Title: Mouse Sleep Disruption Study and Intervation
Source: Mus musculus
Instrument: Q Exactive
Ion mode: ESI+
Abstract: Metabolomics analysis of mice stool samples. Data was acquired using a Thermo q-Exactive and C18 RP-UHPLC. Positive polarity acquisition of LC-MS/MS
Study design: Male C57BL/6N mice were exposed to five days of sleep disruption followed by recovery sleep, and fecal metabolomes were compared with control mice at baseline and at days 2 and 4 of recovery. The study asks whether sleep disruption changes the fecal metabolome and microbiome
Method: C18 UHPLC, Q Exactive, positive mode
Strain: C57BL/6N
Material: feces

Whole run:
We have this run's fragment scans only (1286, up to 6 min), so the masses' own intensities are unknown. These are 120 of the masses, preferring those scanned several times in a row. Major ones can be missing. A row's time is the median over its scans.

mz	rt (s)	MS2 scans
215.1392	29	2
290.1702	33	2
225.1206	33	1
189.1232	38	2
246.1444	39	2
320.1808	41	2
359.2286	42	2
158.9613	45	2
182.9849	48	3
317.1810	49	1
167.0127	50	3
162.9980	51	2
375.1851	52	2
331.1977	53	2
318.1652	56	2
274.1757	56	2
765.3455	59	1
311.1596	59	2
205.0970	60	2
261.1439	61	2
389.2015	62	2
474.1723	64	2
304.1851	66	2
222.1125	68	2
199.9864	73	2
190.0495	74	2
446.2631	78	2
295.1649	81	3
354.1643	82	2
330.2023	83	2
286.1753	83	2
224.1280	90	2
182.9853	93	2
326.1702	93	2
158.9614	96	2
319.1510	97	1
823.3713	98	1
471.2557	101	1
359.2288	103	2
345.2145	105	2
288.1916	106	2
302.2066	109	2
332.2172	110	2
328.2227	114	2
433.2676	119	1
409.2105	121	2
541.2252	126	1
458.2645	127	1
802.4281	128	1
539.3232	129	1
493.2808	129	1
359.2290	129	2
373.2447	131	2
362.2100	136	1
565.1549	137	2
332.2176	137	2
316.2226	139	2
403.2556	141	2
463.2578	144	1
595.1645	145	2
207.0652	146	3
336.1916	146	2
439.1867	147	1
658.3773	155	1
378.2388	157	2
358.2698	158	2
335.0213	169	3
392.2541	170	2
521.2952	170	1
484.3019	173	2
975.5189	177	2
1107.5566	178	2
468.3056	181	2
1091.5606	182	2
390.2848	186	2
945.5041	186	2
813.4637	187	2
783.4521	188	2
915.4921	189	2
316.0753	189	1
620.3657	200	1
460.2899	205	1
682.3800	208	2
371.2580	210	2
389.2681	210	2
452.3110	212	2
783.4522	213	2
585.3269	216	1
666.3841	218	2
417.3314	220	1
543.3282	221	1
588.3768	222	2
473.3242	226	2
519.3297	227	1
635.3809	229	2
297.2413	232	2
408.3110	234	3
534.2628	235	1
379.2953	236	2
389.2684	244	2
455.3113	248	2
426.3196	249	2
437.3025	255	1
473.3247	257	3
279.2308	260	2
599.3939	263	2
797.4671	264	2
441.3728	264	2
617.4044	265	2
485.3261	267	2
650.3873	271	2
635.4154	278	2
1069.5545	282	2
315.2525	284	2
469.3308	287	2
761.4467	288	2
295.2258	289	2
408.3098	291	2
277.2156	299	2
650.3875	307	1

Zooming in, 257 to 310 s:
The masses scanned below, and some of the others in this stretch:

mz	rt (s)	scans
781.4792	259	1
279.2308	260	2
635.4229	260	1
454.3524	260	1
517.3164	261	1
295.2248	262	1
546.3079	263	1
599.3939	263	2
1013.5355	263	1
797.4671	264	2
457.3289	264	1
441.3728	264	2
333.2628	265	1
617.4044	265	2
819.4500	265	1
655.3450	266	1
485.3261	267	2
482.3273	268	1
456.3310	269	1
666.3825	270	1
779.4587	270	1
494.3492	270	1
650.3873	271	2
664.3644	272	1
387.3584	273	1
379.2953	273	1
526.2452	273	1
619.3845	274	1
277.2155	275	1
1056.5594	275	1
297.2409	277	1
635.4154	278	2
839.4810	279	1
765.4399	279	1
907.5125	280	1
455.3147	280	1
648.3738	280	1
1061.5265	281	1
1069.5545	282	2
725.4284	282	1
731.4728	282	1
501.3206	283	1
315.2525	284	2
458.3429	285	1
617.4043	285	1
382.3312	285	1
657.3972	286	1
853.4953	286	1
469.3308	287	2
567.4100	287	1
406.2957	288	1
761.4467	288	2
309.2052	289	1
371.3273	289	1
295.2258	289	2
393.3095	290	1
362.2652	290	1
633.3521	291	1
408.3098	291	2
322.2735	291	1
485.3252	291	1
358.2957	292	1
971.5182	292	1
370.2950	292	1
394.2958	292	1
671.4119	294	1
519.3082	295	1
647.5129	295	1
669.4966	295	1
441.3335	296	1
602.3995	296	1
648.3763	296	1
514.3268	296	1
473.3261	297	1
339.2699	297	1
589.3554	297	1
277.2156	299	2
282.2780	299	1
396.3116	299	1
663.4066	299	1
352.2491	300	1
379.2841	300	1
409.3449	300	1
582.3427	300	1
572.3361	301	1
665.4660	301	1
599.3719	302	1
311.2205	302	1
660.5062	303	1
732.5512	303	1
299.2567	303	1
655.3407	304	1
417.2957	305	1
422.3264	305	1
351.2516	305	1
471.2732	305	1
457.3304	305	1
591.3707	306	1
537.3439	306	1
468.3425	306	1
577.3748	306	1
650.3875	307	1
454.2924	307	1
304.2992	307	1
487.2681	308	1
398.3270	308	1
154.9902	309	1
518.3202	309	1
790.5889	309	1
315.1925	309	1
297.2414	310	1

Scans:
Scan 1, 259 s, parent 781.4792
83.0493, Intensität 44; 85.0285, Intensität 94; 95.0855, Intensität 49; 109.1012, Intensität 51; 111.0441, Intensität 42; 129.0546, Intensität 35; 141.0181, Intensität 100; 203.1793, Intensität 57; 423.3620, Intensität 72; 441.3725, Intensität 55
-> Small ions: 109.1012 C8H13+, 95.0855 C7H11+, 85.0285 C4H5O2+.

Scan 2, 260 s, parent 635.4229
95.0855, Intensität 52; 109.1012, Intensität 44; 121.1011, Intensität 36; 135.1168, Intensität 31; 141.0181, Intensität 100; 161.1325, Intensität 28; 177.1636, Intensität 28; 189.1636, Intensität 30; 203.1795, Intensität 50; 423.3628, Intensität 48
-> Small ions: 161.1325 C12H17+, 135.1168 C10H15+, 121.1011 C9H13+, 109.1012 C8H13+, 95.0855 C7H11+.

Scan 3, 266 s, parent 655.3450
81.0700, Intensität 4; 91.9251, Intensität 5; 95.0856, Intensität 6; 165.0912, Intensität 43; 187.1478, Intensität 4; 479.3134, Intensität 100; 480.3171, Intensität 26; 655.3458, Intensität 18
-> C35H52NaO10+; most likely C35H52O10 as [M+Na]+. No structure assigned. Another ion of the same compound would help confirm this. Estimated probability 0.87.
Peaks: 81.0700 = C6H9+ | 95.0856 = C7H11+ | 165.0912 = C10H13O2+ | 187.1478 = C14H19+ | 479.3134 = C29H44NaO4+ | 655.3458 = C35H52NaO10+ precursor

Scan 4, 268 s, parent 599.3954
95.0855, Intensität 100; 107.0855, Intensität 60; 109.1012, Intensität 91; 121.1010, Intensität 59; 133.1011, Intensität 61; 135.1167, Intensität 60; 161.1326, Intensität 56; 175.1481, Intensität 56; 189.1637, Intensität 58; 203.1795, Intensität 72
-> Tentatively soyasapogenol B 3-O-beta-glucuronide, CC1(C)CC(O)C2(C)CCC3(C)C(=CCC4C5(C)CCC(OC6OC(C(=O)O)C(O)C(O)C6O)C(C)(CO)C5CCC43C)C2C1 or a related isomer (C36H58O9, [M+H-2H2O]+). Estimated probability 0.50.
Possible structures for C36H58O9 [M+H-2H2O]+ (probability): soyasapogenol B 3-O-beta-glucuronide, CC1(C)CC(O)C2(C)CCC3(C)C(=CCC4C5(C)CCC(OC6OC(C(=O)O)C(O)C(O)C6O)C(C)(CO)C5CCC43C)C2C1: 0.24 | other: 0.76
Peaks: 95.0855 = C7H11+ | 107.0855 = C8H11+ | 109.1012 = C8H13+ | 121.1010 = C9H13+ | 133.1011 = C10H13+ | 135.1167 = C10H15+ | 161.1326 = C12H17+ | 175.1481 = C13H19+ | 189.1637 = C14H21+ | 203.1795 = C15H23+

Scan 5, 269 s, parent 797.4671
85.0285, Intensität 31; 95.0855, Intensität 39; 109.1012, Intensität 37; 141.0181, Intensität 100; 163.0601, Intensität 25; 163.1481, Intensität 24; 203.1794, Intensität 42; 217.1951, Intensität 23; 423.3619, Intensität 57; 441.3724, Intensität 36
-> Tentatively Soyasaponin III, CC1(C)CC(O)C2(C)CCC3(C)C(=CCC4C5(C)CCC(OC6OC(C(=O)O)C(O)C(O)C6OC6OC(CO)C(O)C(O)C6O)C(C)(CO)C5CCC43C)C2C1 or a related isomer (C42H68O14, [M+H]+). Estimated probability 0.52.
Possible structures for C42H68O14 [M+H]+ (probability): Soyasaponin III, CC1(C)CC(O)C2(C)CCC3(C)C(=CCC4C5(C)CCC(OC6OC(C(=O)O)C(O)C(O)C6OC6OC(CO)C(O)C(O)C6O)C(C)(CO)C5CCC43C)C2C1: 0.29 | other: 0.71
Peaks: 85.0285 = C4H5O2+ | 95.0855 = C7H11+ | 109.1012 = C8H13+ | 141.0181 = C6H5O4+ | 163.0601 = C6H11O5+ | 163.1481 = C12H19+ | 203.1794 = C15H23+ | 217.1951 = C16H25+ | 423.3619 = C30H47O+ | 441.3724 = C30H49O2+

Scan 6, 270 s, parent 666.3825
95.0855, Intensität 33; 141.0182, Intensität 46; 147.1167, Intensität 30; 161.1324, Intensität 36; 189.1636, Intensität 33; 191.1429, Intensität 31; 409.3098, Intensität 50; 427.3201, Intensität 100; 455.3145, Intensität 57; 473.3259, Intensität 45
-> C35H56NO11+; most likely C35H52O11 as [M+NH4]+. No structure assigned. Estimated probability 0.82.
Peaks: 95.0855 = C7H11+ | 141.0182 = C6H5O4+ | 147.1167 = C11H15+ | 161.1324 = C12H17+ | 189.1636 = C14H21+ | 191.1429 = C13H19O+ | 409.3098 = C28H41O2+ | 427.3201 = C28H43O3+ | 455.3145 = C29H43O4+ | 473.3259 = C29H45O5+

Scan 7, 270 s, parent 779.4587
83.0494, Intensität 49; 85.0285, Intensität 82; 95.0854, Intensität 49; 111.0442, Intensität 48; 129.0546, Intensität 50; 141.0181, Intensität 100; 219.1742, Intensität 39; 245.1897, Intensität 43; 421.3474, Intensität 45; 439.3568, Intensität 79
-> Tentative composition C42H67O13+. Estimated probability 0.80.
Peaks: 83.0494 = C5H7O+ | 85.0285 = C4H5O2+ | 95.0854 = C7H11+ | 111.0442 = C6H7O2+ | 129.0546 = C6H9O3+ | 141.0181 = C6H5O4+ | 219.1742 = C15H23O+ | 245.1897 = C17H25O+ | 421.3474 = C30H45O+ | 439.3568 = C30H47O2+

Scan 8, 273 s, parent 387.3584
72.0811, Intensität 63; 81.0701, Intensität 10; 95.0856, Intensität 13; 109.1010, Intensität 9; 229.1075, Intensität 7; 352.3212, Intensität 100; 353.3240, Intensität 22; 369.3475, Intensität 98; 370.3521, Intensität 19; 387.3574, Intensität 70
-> Tentative composition C22H47N2O3+. Estimated probability 0.75.
Peaks: 72.0811 = C4H10N+ | 81.0701 = C6H9+ | 95.0856 = C7H11+ | 109.1010 = C8H13+ | 352.3212 = C22H42NO2+ (H2O + NH3 lost) | 369.3475 = C22H45N2O2+ (H2O lost) | 387.3574 = C22H47N2O3+ precursor

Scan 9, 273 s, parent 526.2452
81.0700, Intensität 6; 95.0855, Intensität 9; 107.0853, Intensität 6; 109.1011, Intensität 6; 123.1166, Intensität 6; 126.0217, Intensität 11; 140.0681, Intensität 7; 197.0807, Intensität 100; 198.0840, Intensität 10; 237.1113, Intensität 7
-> Small ions: 123.1166 C9H15+, 109.1011 C8H13+, 107.0853 C8H11+, 95.0855 C7H11+, 81.0700 C6H9+.

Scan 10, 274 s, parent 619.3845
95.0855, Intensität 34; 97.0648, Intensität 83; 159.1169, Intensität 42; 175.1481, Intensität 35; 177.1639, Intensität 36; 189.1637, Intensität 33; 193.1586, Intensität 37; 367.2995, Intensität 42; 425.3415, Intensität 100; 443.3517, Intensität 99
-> Tentative composition C35H55O9+. Estimated probability 0.80.
Peaks: 95.0855 = C7H11+ | 97.0648 = C6H9O+ | 159.1169 = C12H15+ | 175.1481 = C13H19+ | 177.1639 = C13H21+ | 189.1637 = C14H21+ | 193.1586 = C13H21O+ | 367.2995 = C26H39O+ | 425.3415 = C29H45O2+ | 443.3517 = C29H47O3+

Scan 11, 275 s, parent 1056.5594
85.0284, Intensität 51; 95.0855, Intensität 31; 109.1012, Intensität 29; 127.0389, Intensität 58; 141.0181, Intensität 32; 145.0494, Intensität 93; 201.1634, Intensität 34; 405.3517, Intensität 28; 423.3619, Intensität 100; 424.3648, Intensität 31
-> Small ions: 109.1012 C8H13+, 95.0855 C7H11+, 85.0284 C4H5O2+.

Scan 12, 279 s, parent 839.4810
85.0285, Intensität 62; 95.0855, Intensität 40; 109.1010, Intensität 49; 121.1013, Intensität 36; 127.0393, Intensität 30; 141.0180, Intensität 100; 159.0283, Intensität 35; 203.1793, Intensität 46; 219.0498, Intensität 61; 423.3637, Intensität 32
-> Small ions: 127.0393 C6H7O3+, 121.1013 C9H13+, 109.1010 C8H13+, 95.0855 C7H11+, 85.0285 C4H5O2+. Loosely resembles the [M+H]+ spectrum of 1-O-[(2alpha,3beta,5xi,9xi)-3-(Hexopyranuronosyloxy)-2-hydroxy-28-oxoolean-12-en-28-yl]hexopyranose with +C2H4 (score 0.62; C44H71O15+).

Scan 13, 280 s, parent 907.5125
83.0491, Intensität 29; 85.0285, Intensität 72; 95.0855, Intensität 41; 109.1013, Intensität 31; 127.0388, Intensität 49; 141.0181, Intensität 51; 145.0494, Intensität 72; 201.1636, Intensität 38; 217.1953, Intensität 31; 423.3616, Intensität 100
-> Small ions: 109.1013 C8H13+, 95.0855 C7H11+, 85.0285 C4H5O2+.

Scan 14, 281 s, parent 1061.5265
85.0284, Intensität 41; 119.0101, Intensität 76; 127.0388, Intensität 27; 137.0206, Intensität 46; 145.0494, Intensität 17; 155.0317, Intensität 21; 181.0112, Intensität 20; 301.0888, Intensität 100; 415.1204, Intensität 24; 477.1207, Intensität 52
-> Tentatively 3-Rha(1-2)Ara(1-2)GluA-22-DDMP Soyasaponenol B (NMR), CC1=C(O)C(=O)CC(OC2CC(C)(C)CC3C4=CCC5C6(C)CCC(OC7OC(C(=O)O)C(O)C(O)C7OC7OCC(O)C(O)C7OC7OC(C)C(O)C(O)C7O)C(C)(CO)C6CCC5(C)C4(C)CCC23C)O1 or a related isomer (C53H82O20, [M+Na]+). Estimated probability 0.52.
Peaks: 85.0284 = C4H5O2+ | 119.0101 = C5H4NaO2+ | 127.0388 = C6H7O3+ | 137.0206 = C5H6NaO3+ | 145.0494 = C6H9O4+ | 155.0317 = C5H8NaO4+ | 181.0112 = C6H6NaO5+ | 301.0888 = C11H18NaO8+ | 415.1204 = C16H24NaO11+

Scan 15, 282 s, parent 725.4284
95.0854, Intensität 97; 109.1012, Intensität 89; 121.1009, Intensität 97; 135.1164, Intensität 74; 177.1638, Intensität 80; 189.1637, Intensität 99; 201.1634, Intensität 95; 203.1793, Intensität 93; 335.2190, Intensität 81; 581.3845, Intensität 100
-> Small ions: 135.1164 C10H15+, 121.1009 C9H13+, 109.1012 C8H13+, 95.0854 C7H11+. Candidate ion formulas, none certain: C42H61O10+, score 0.10.

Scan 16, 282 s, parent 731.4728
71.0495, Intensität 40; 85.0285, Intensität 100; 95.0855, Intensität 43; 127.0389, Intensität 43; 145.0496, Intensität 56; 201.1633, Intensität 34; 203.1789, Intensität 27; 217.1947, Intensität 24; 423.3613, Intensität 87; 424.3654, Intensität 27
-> Tentative composition C42H67O10+. Estimated probability 0.77.
Peaks: 71.0495 = C4H7O+ | 85.0285 = C4H5O2+ | 95.0855 = C7H11+ | 127.0389 = C6H7O3+ | 145.0496 = C6H9O4+ | 201.1633 = C15H21+ | 203.1789 = C15H23+ | 217.1947 = C16H25+ | 423.3613 = C30H47O+

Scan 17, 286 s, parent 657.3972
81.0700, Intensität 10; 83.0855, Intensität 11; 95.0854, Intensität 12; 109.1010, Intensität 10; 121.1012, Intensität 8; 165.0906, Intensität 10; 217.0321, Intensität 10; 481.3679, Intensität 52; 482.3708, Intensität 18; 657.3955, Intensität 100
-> Tentative composition C36H58NaO9+. Estimated probability 0.80.
Peaks: 81.0700 = C6H9+ | 83.0855 = C6H11+ | 95.0854 = C7H11+ | 109.1010 = C8H13+ | 121.1012 = C9H13+ | 165.0906 = C10H13O2+ | 217.0321 = C6H10NaO7+ | 657.3955 = C36H58NaO9+ precursor

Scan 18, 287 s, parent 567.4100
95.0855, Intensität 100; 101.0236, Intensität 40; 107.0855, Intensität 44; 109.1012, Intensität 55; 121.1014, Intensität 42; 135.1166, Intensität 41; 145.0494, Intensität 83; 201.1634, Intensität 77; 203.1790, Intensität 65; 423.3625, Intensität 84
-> Small ions: 135.1166 C10H15+, 121.1014 C9H13+, 109.1012 C8H13+, 107.0855 C8H11+, 101.0236 C4H5O3+, 95.0855 C7H11+.

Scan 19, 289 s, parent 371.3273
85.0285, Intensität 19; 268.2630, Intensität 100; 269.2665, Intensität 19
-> Composition C21H43N2O3+; not identified further. Estimated probability 1.00. Class: Carboxylic acids and derivatives.
Peaks: 85.0285 = C4H5O2+ | 268.2630 = C17H34NO+

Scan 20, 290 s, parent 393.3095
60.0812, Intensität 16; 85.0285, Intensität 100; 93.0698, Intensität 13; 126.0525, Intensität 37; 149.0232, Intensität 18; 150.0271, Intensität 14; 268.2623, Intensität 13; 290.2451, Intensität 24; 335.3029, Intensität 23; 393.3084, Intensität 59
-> Small ions: 93.0698 C7H9+, 85.0285 C4H5O2+, 60.0812 C3H10N+. Often a marker: 85.0285 (the acylcarnitine marker); isomers are possible.

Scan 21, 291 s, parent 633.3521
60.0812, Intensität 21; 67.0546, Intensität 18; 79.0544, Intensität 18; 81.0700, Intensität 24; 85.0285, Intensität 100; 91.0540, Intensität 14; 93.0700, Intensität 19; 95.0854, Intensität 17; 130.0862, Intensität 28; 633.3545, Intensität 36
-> Small ions: 95.0854 C7H11+, 93.0700 C7H9+, 91.0540 C7H7+, 85.0285 C4H5O2+, 81.0700 C6H9+, 79.0544 C6H7+, 67.0546 C5H7+, 60.0812 C3H10N+. Often a marker: 85.0285 (the acylcarnitine marker); isomers are possible.

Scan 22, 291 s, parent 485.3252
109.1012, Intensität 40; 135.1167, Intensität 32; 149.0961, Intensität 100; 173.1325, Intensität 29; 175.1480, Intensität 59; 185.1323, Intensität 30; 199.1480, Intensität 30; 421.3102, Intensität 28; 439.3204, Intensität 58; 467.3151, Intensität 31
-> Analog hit: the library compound | C=C(C)C1CCC2(C(=O)O)CCC3(C)C(CCC4C5(C)CCC(=O)C(C)(C)C5C(O)CC43C)C12 | [M+H]+ | delta +13.9793 | +O -H2. 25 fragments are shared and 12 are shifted. Ion C30H45O5+, neutral C30H44O5. Treat the relationship as a lead only.
Peaks: 109.1012 = C8H13+ | 135.1167 = C10H15+ | 149.0961 = C10H13O+ | 173.1325 = C13H17+ | 175.1480 = C13H19+ | 185.1323 = C14H17+ | 199.1480 = C15H19+ | 421.3102 = C29H41O2+ (CH2O2 + H2O lost) | 467.3151 = C30H43O4+ (H2O lost)

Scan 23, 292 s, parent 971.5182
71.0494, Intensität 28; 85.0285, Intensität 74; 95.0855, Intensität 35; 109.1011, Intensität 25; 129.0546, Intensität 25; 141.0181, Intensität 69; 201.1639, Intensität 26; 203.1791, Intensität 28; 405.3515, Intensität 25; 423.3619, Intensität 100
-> Composition C49H79O19+; not identified further. Estimated probability 0.99.
Peaks: 71.0494 = C4H7O+ | 85.0285 = C4H5O2+ | 95.0855 = C7H11+ | 109.1011 = C8H13+ | 129.0546 = C6H9O3+ | 141.0181 = C6H5O4+ | 201.1639 = C15H21+ | 203.1791 = C15H23+ | 405.3515 = C30H45+ | 423.3619 = C30H47O+

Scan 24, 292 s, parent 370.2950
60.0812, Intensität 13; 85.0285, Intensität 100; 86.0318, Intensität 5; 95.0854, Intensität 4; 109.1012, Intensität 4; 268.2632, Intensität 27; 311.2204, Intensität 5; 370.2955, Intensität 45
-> Fragments are those of a acylcarnitine. Mass fits CAR 14:1, C21H39NO4, as [M+H]+.
Peaks: 60.0812 = C3H10N+ | 85.0285 = C4H5O2+ | 95.0854 = C7H11+ | 109.1012 = C8H13+ | 268.2632 = C17H34NO+ | 311.2204 = C18H31O4+ (C3H9N lost) | 370.2955 = C21H40NO4+ precursor

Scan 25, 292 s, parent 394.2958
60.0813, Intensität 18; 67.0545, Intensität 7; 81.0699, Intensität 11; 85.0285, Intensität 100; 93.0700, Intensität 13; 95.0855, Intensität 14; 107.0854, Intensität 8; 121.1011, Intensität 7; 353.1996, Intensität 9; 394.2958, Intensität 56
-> Composition C23H40NO4+; not identified further. Estimated probability 1.00. Class: Fatty Acyls.
Peaks: 60.0813 = C3H10N+ | 67.0545 = C5H7+ | 81.0699 = C6H9+ | 85.0285 = C4H5O2+ | 93.0700 = C7H9+ | 95.0855 = C7H11+ | 107.0854 = C8H11+ | 121.1011 = C9H13+ | 394.2958 = C23H40NO4+ precursor

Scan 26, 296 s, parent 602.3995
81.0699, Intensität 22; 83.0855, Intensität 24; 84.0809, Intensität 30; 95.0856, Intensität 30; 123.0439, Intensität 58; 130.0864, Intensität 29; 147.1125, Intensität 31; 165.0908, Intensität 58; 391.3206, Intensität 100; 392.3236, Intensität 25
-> Small ions: 147.1125 C6H15N2O2+, 130.0864 C6H12NO2+, 95.0856 C7H11+, 84.0809 C5H10N+, 83.0855 C6H11+, 81.0699 C6H9+. Often a marker: 84.0809 (lysine or pipecolate immonium); isomers are possible.

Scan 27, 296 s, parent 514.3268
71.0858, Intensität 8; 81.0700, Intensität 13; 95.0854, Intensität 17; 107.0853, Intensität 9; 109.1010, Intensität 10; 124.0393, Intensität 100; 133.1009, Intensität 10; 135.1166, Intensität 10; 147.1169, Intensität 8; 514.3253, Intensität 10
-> Small ions: 147.1169 C11H15+, 135.1166 C10H15+, 133.1009 C10H13+, 109.1010 C8H13+, 107.0853 C8H11+, 95.0854 C7H11+, 81.0700 C6H9+, 71.0858 C5H11+. Candidate ion formulas, none certain: C27H49NO6P+, score 0.24.

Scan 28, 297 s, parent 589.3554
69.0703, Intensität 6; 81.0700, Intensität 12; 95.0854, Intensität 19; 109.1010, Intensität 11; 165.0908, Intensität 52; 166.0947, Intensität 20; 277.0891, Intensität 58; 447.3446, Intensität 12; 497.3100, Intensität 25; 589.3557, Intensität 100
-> Small ions: 109.1010 C8H13+, 95.0854 C7H11+, 81.0700 C6H9+, 69.0703 C5H9+.

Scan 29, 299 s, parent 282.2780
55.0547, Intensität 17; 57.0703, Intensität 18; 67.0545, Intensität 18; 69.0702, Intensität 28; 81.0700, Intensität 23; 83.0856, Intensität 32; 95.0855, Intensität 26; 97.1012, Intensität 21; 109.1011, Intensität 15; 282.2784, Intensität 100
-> Composition C18H36NO+; not identified further. Estimated probability 1.00.
Peaks: 55.0547 = C4H7+ | 57.0703 = C4H9+ | 67.0545 = C5H7+ | 69.0702 = C5H9+ | 81.0700 = C6H9+ | 83.0856 = C6H11+ | 95.0855 = C7H11+ | 97.1012 = C7H13+ | 109.1011 = C8H13+ | 282.2784 = C18H36NO+ precursor

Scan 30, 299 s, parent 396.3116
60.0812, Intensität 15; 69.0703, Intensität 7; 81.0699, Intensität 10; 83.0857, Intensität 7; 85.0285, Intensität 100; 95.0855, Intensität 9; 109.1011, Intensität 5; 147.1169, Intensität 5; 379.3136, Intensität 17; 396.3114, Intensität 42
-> Composition C23H42NO4+; not identified further. Estimated probability 1.00. Class: Fatty Acyls.
Peaks: 60.0812 = C3H10N+ | 69.0703 = C5H9+ | 81.0699 = C6H9+ | 83.0857 = C6H11+ | 85.0285 = C4H5O2+ | 95.0855 = C7H11+ | 109.1011 = C8H13+ | 147.1169 = C11H15+ | 396.3114 = C23H42NO4+ precursor

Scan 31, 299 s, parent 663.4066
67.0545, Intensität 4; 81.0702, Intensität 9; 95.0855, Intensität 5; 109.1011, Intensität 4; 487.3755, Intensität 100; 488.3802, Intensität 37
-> C35H60NaO10+; most likely C35H60O10 as [M+Na]+. No structure assigned. Estimated probability 0.79. Class: Steroids and steroid derivatives.
Peaks: 67.0545 = C5H7+ | 81.0702 = C6H9+ | 95.0855 = C7H11+ | 109.1011 = C8H13+ | 487.3755 = C29H52NaO4+

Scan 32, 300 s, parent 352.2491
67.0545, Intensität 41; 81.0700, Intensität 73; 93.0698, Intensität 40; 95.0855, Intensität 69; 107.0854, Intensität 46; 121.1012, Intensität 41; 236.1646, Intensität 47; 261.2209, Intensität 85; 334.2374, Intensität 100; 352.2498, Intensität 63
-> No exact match. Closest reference: FA 18:3;O ([M+H]+ 295.2268), shifted by +57.0215 (+C2H3NO). 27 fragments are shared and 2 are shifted. That gives C20H33NO4 ([M+H]+). The formula is firmer than the structure.
Peaks: 67.0545 = C5H7+ | 81.0700 = C6H9+ | 93.0698 = C7H9+ | 95.0855 = C7H11+ | 107.0854 = C8H11+ | 121.1012 = C9H13+ | 236.1646 = C14H22NO2+ | 334.2374 = C20H32NO3+ (H2O lost) | 352.2498 = C20H34NO4+ precursor

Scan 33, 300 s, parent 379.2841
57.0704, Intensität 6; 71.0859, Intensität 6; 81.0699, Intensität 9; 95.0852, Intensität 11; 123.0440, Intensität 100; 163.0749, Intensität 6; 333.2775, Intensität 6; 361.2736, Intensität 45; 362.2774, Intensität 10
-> Composition C23H39O4+; not identified further. Estimated probability 1.00.
Peaks: 57.0704 = C4H9+ | 71.0859 = C5H11+ | 81.0699 = C6H9+ | 95.0852 = C7H11+ | 123.0440 = C7H7O2+ | 163.0749 = C10H11O2+ | 333.2775 = C22H37O2+ (CH2O2 lost) | 361.2736 = C23H37O3+ (H2O lost)

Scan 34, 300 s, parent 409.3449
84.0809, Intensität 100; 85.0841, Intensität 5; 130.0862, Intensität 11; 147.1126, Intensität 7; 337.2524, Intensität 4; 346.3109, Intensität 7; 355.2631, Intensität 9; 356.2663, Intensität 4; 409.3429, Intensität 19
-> C24H45N2O3+; most likely C24H44N2O3 as [M+H]+. No structure assigned. Estimated probability 0.96. Class: Carboxylic acids and derivatives.
Peaks: 84.0809 = C5H10N+ | 130.0862 = C6H12NO2+ | 147.1126 = C6H15N2O2+ | 346.3109 = C23H40NO+ (CH5NO2 lost) | 409.3429 = C24H45N2O3+ precursor

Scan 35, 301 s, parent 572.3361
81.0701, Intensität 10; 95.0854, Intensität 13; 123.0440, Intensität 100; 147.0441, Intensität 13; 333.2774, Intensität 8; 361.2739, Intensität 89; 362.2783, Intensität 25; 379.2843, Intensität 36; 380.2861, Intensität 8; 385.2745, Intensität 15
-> Small ions: 95.0854 C7H11+, 81.0701 C6H9+.

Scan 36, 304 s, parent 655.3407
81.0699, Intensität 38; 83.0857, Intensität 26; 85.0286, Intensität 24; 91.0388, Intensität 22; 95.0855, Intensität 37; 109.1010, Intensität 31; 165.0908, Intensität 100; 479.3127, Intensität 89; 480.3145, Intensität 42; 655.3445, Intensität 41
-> Small ions: 109.1010 C8H13+, 95.0855 C7H11+, 91.0388 C3H7O3+, 85.0286 C4H5O2+, 83.0857 C6H11+, 81.0699 C6H9+.

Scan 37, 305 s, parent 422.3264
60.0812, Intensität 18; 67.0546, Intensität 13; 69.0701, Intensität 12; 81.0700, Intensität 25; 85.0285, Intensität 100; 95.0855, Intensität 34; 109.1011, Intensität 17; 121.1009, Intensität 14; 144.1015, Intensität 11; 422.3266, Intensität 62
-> Composition C25H44NO4+; not identified further. Estimated probability 1.00.
Peaks: 60.0812 = C3H10N+ | 67.0546 = C5H7+ | 69.0701 = C5H9+ | 81.0700 = C6H9+ | 85.0285 = C4H5O2+ | 95.0855 = C7H11+ | 109.1011 = C8H13+ | 121.1009 = C9H13+ | 144.1015 = C7H14NO2+ | 422.3266 = C25H44NO4+ precursor

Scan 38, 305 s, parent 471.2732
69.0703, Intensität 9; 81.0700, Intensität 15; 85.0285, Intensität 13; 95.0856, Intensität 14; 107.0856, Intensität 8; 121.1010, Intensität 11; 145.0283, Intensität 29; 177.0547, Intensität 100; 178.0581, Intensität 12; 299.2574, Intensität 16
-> C28H39O6+; most likely C28H38O6 as [M+H]+. No structure assigned. Estimated probability 0.71.
Peaks: 69.0703 = C5H9+ | 81.0700 = C6H9+ | 85.0285 = C4H5O2+ | 95.0856 = C7H11+ | 107.0856 = C8H11+ | 121.1010 = C9H13+ | 145.0283 = C9H5O2+ | 177.0547 = C10H9O3+

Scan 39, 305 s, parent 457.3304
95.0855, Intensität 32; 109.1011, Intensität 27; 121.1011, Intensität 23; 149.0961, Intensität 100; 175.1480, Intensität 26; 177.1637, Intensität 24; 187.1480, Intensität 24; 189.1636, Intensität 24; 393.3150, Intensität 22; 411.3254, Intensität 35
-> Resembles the [M+H]+ spectrum of Betulonic acid (C=C(C)C1CCC2(C(=O)O)CCC3(C)C(CCC4C5(C)CCC(=O)C(C)(C)C5CCC43C)C12, m/z 455.3520); the precursor differs by +O -CH2. 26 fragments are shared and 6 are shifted. Ion C29H45O4+, neutral C29H44O4. Treat the relationship as a lead only.
Peaks: 95.0855 = C7H11+ | 109.1011 = C8H13+ | 121.1011 = C9H13+ | 149.0961 = C10H13O+ | 175.1480 = C13H19+ | 177.1637 = C13H21+ | 187.1480 = C14H19+ | 189.1636 = C14H21+ | 393.3150 = C28H41O+ (CH2O2 + H2O lost) | 411.3254 = C28H43O2+ (CH2O2 lost)

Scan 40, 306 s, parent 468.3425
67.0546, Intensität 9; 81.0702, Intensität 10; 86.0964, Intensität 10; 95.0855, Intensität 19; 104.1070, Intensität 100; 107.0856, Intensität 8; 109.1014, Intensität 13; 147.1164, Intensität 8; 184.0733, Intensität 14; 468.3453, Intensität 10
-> A weak lead: LPC O-15:0, C23H50NO6P, [M+H]+. A better scan would help confirm this. Estimated probability 0.60.
Peaks: 67.0546 = C5H7+ | 81.0702 = C6H9+ | 86.0964 = C5H12N+ | 95.0855 = C7H11+ | 104.1070 = C5H14NO+ | 107.0856 = C8H11+ | 109.1014 = C8H13+ | 147.1164 = C11H15+ | 184.0733 = C5H15NO4P+ | 468.3453 = C23H51NO6P+ precursor

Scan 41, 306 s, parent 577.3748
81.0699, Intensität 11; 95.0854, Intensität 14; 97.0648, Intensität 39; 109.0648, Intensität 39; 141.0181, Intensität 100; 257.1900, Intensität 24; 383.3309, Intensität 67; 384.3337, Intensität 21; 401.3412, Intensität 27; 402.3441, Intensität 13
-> C33H53O8+; most likely C33H52O8 as [M+H]+. No structure assigned. Estimated probability 0.92.
Peaks: 81.0699 = C6H9+ | 95.0854 = C7H11+ | 97.0648 = C6H9O+ | 109.0648 = C7H9O+ | 141.0181 = C6H5O4+ | 257.1900 = C18H25O+ | 383.3309 = C27H43O+ | 401.3412 = C27H45O2+

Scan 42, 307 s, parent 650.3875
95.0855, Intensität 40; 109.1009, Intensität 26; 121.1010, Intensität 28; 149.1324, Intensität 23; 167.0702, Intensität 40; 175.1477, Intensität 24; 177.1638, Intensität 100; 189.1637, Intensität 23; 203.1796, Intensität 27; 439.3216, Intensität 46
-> C35H56NO10+; most likely C35H52O10 as [M+NH4]+. No structure assigned. Estimated probability 0.89.
Peaks: 95.0855 = C7H11+ | 109.1009 = C8H13+ | 121.1010 = C9H13+ | 149.1324 = C11H17+ | 167.0702 = C9H11O3+ | 175.1477 = C13H19+ | 177.1638 = C13H21+ | 189.1637 = C14H21+ | 203.1796 = C15H23+ | 439.3216 = C29H43O3+

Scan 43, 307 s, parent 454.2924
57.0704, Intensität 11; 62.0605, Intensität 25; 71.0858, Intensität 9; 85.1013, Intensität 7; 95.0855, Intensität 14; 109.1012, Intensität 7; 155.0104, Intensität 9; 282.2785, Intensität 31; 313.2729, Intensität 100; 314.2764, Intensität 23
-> [M+H]+ of LPE 16:0, C21H44NO7P (rule-based lipid annotation).
Peaks: 57.0704 = C4H9+ | 62.0605 = C2H8NO+ | 71.0858 = C5H11+ | 85.1013 = C6H13+ | 95.0855 = C7H11+ | 109.1012 = C8H13+ | 155.0104 = C3H8O5P+ | 282.2785 = C18H36NO+ | 313.2729 = C19H37O3+

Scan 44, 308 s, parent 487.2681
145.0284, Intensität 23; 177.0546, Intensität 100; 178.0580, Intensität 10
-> Composition C28H39O7+; not identified further. Estimated probability 0.97.
Peaks: 145.0284 = C9H5O2+ | 177.0546 = C10H9O3+

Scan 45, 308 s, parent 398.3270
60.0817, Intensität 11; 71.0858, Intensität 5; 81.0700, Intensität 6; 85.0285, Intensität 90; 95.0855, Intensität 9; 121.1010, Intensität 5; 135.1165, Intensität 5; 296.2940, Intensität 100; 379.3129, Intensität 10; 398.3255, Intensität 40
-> acylcarnitine; CAR 16:1; C23H43NO4; [M+H]+.
Peaks: 60.0817 = C3H10N+ | 71.0858 = C5H11+ | 81.0700 = C6H9+ | 85.0285 = C4H5O2+ | 95.0855 = C7H11+ | 121.1010 = C9H13+ | 135.1165 = C10H15+ | 296.2940 = C19H38NO+ | 398.3255 = C23H44NO4+ precursor

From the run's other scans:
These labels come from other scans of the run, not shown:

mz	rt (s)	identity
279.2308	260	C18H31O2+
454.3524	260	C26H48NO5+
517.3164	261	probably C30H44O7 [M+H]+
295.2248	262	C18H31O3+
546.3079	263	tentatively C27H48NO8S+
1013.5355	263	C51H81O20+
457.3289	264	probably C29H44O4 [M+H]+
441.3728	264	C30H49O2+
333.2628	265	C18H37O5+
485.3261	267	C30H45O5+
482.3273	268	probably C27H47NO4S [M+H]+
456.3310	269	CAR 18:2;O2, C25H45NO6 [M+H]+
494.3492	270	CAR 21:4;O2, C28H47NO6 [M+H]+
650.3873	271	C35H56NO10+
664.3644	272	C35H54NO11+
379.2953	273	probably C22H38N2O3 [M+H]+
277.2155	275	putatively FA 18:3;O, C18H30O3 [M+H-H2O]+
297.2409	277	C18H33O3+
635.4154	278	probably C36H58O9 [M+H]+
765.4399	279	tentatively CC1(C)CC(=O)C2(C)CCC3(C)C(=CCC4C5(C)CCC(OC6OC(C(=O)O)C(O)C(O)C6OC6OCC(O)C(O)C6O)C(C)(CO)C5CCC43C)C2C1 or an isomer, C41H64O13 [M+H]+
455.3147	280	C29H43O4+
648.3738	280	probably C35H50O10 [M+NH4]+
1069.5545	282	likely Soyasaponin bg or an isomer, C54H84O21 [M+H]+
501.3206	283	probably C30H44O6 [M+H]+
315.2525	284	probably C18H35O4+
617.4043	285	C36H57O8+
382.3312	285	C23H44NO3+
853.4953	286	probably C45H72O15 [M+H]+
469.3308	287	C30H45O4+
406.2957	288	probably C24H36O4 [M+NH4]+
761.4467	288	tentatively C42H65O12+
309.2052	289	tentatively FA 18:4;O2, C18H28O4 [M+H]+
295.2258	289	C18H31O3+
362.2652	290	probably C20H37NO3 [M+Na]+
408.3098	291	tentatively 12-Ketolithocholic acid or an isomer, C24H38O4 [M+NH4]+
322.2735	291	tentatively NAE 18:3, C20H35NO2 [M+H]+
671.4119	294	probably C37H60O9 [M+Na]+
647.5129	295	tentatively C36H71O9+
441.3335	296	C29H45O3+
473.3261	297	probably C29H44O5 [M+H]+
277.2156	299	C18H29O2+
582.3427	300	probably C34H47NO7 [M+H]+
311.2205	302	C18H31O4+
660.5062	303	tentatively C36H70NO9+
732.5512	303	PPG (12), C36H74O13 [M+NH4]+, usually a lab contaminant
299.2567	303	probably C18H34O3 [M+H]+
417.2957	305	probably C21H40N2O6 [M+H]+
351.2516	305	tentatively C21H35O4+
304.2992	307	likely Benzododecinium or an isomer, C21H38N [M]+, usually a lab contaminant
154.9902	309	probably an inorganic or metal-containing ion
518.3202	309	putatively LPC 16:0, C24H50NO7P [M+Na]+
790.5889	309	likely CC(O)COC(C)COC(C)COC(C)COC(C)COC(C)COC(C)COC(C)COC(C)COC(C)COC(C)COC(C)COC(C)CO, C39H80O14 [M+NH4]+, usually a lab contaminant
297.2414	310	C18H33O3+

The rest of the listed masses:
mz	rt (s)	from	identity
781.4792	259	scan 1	no label
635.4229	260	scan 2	no label
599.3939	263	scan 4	tentatively soyasapogenol B 3-O-beta-glucuronide or an isomer, C36H58O9 [M+H-2H2O]+
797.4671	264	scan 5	tentatively Soyasaponin III or an isomer, C42H68O14 [M+H]+
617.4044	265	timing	probably [M+H-H2O]+ of the molecule that gives 599.3939 (tentatively soyasapogenol B 3-O-beta-glucuronide or an isomer)
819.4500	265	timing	probably [M+Na]+ of the molecule that gives 797.4671 (tentatively Soyasaponin III or an isomer)
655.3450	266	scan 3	probably C35H52O10 [M+Na]+
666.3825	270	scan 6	probably C35H52O11 [M+NH4]+
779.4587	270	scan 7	tentatively C42H67O13+
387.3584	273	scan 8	tentatively C22H47N2O3+
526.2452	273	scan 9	no label
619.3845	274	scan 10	tentatively C35H55O9+
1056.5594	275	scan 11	no label
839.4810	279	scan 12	no label
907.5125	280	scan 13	no label
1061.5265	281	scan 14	tentatively 3-Rha(1-2)Ara(1-2)GluA-22-DDMP Soyasaponenol B (NMR) or an isomer, C53H82O20 [M+Na]+
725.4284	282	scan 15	no label
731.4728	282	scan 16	tentatively C42H67O10+
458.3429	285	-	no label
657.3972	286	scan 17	tentatively C36H58NaO9+
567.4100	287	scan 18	no label
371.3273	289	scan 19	C21H43N2O3+
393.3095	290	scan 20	no label
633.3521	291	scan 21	no label
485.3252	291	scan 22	probably C30H44O5 [M+H]+
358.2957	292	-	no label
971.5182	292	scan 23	C49H79O19+
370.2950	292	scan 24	CAR 14:1, C21H39NO4 [M+H]+
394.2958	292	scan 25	C23H40NO4+
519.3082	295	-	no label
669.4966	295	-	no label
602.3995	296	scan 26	no label
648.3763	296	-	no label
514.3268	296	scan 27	no label
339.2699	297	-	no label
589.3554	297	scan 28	no label
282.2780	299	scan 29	C18H36NO+
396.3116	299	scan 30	C23H42NO4+
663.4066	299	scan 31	probably C35H60O10 [M+Na]+
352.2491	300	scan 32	probably C20H33NO4 [M+H]+
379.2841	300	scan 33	C23H39O4+
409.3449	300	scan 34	probably C24H44N2O3 [M+H]+
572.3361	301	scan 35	no label
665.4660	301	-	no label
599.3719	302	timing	probably [M+NH4]+ of the molecule that gives 582.3427 (C34H47NO7)
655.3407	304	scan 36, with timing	probably [M+Na]+ of the molecule that gives 650.3875 (C35H52O10)
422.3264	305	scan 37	C25H44NO4+
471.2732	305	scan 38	probably C28H38O6 [M+H]+
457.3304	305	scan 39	probably C29H44O4 [M+H]+
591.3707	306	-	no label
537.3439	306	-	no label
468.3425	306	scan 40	tentatively LPC O-15:0, C23H50NO6P [M+H]+
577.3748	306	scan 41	probably C33H52O8 [M+H]+
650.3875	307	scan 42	probably C35H52O10 [M+NH4]+
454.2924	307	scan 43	LPE 16:0, C21H44NO7P [M+H]+
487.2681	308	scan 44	C28H39O7+
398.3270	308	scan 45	CAR 16:1, C23H43NO4 [M+H]+
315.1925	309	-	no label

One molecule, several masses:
- At 263 s, 2 masses probably come from one molecule, tentatively soyasapogenol B 3-O-beta-glucuronide or an isomer (C36H58O9): 599.3939 [M+H-2H2O]+ and 617.4044 [M+H-H2O]+.
- At 264 s, 2 masses probably come from one molecule, tentatively Soyasaponin III or an isomer (C42H68O14): 797.4671 [M+H]+ and 819.4500 [M+Na]+.
- At 300 s, 2 masses probably come from one molecule, C34H47NO7: 582.3427 [M+H]+ and 599.3719 [M+NH4]+.
- At 307 s, 2 masses probably come from one molecule, C35H52O10: 650.3875 [M+NH4]+ and 655.3407 [M+Na]+.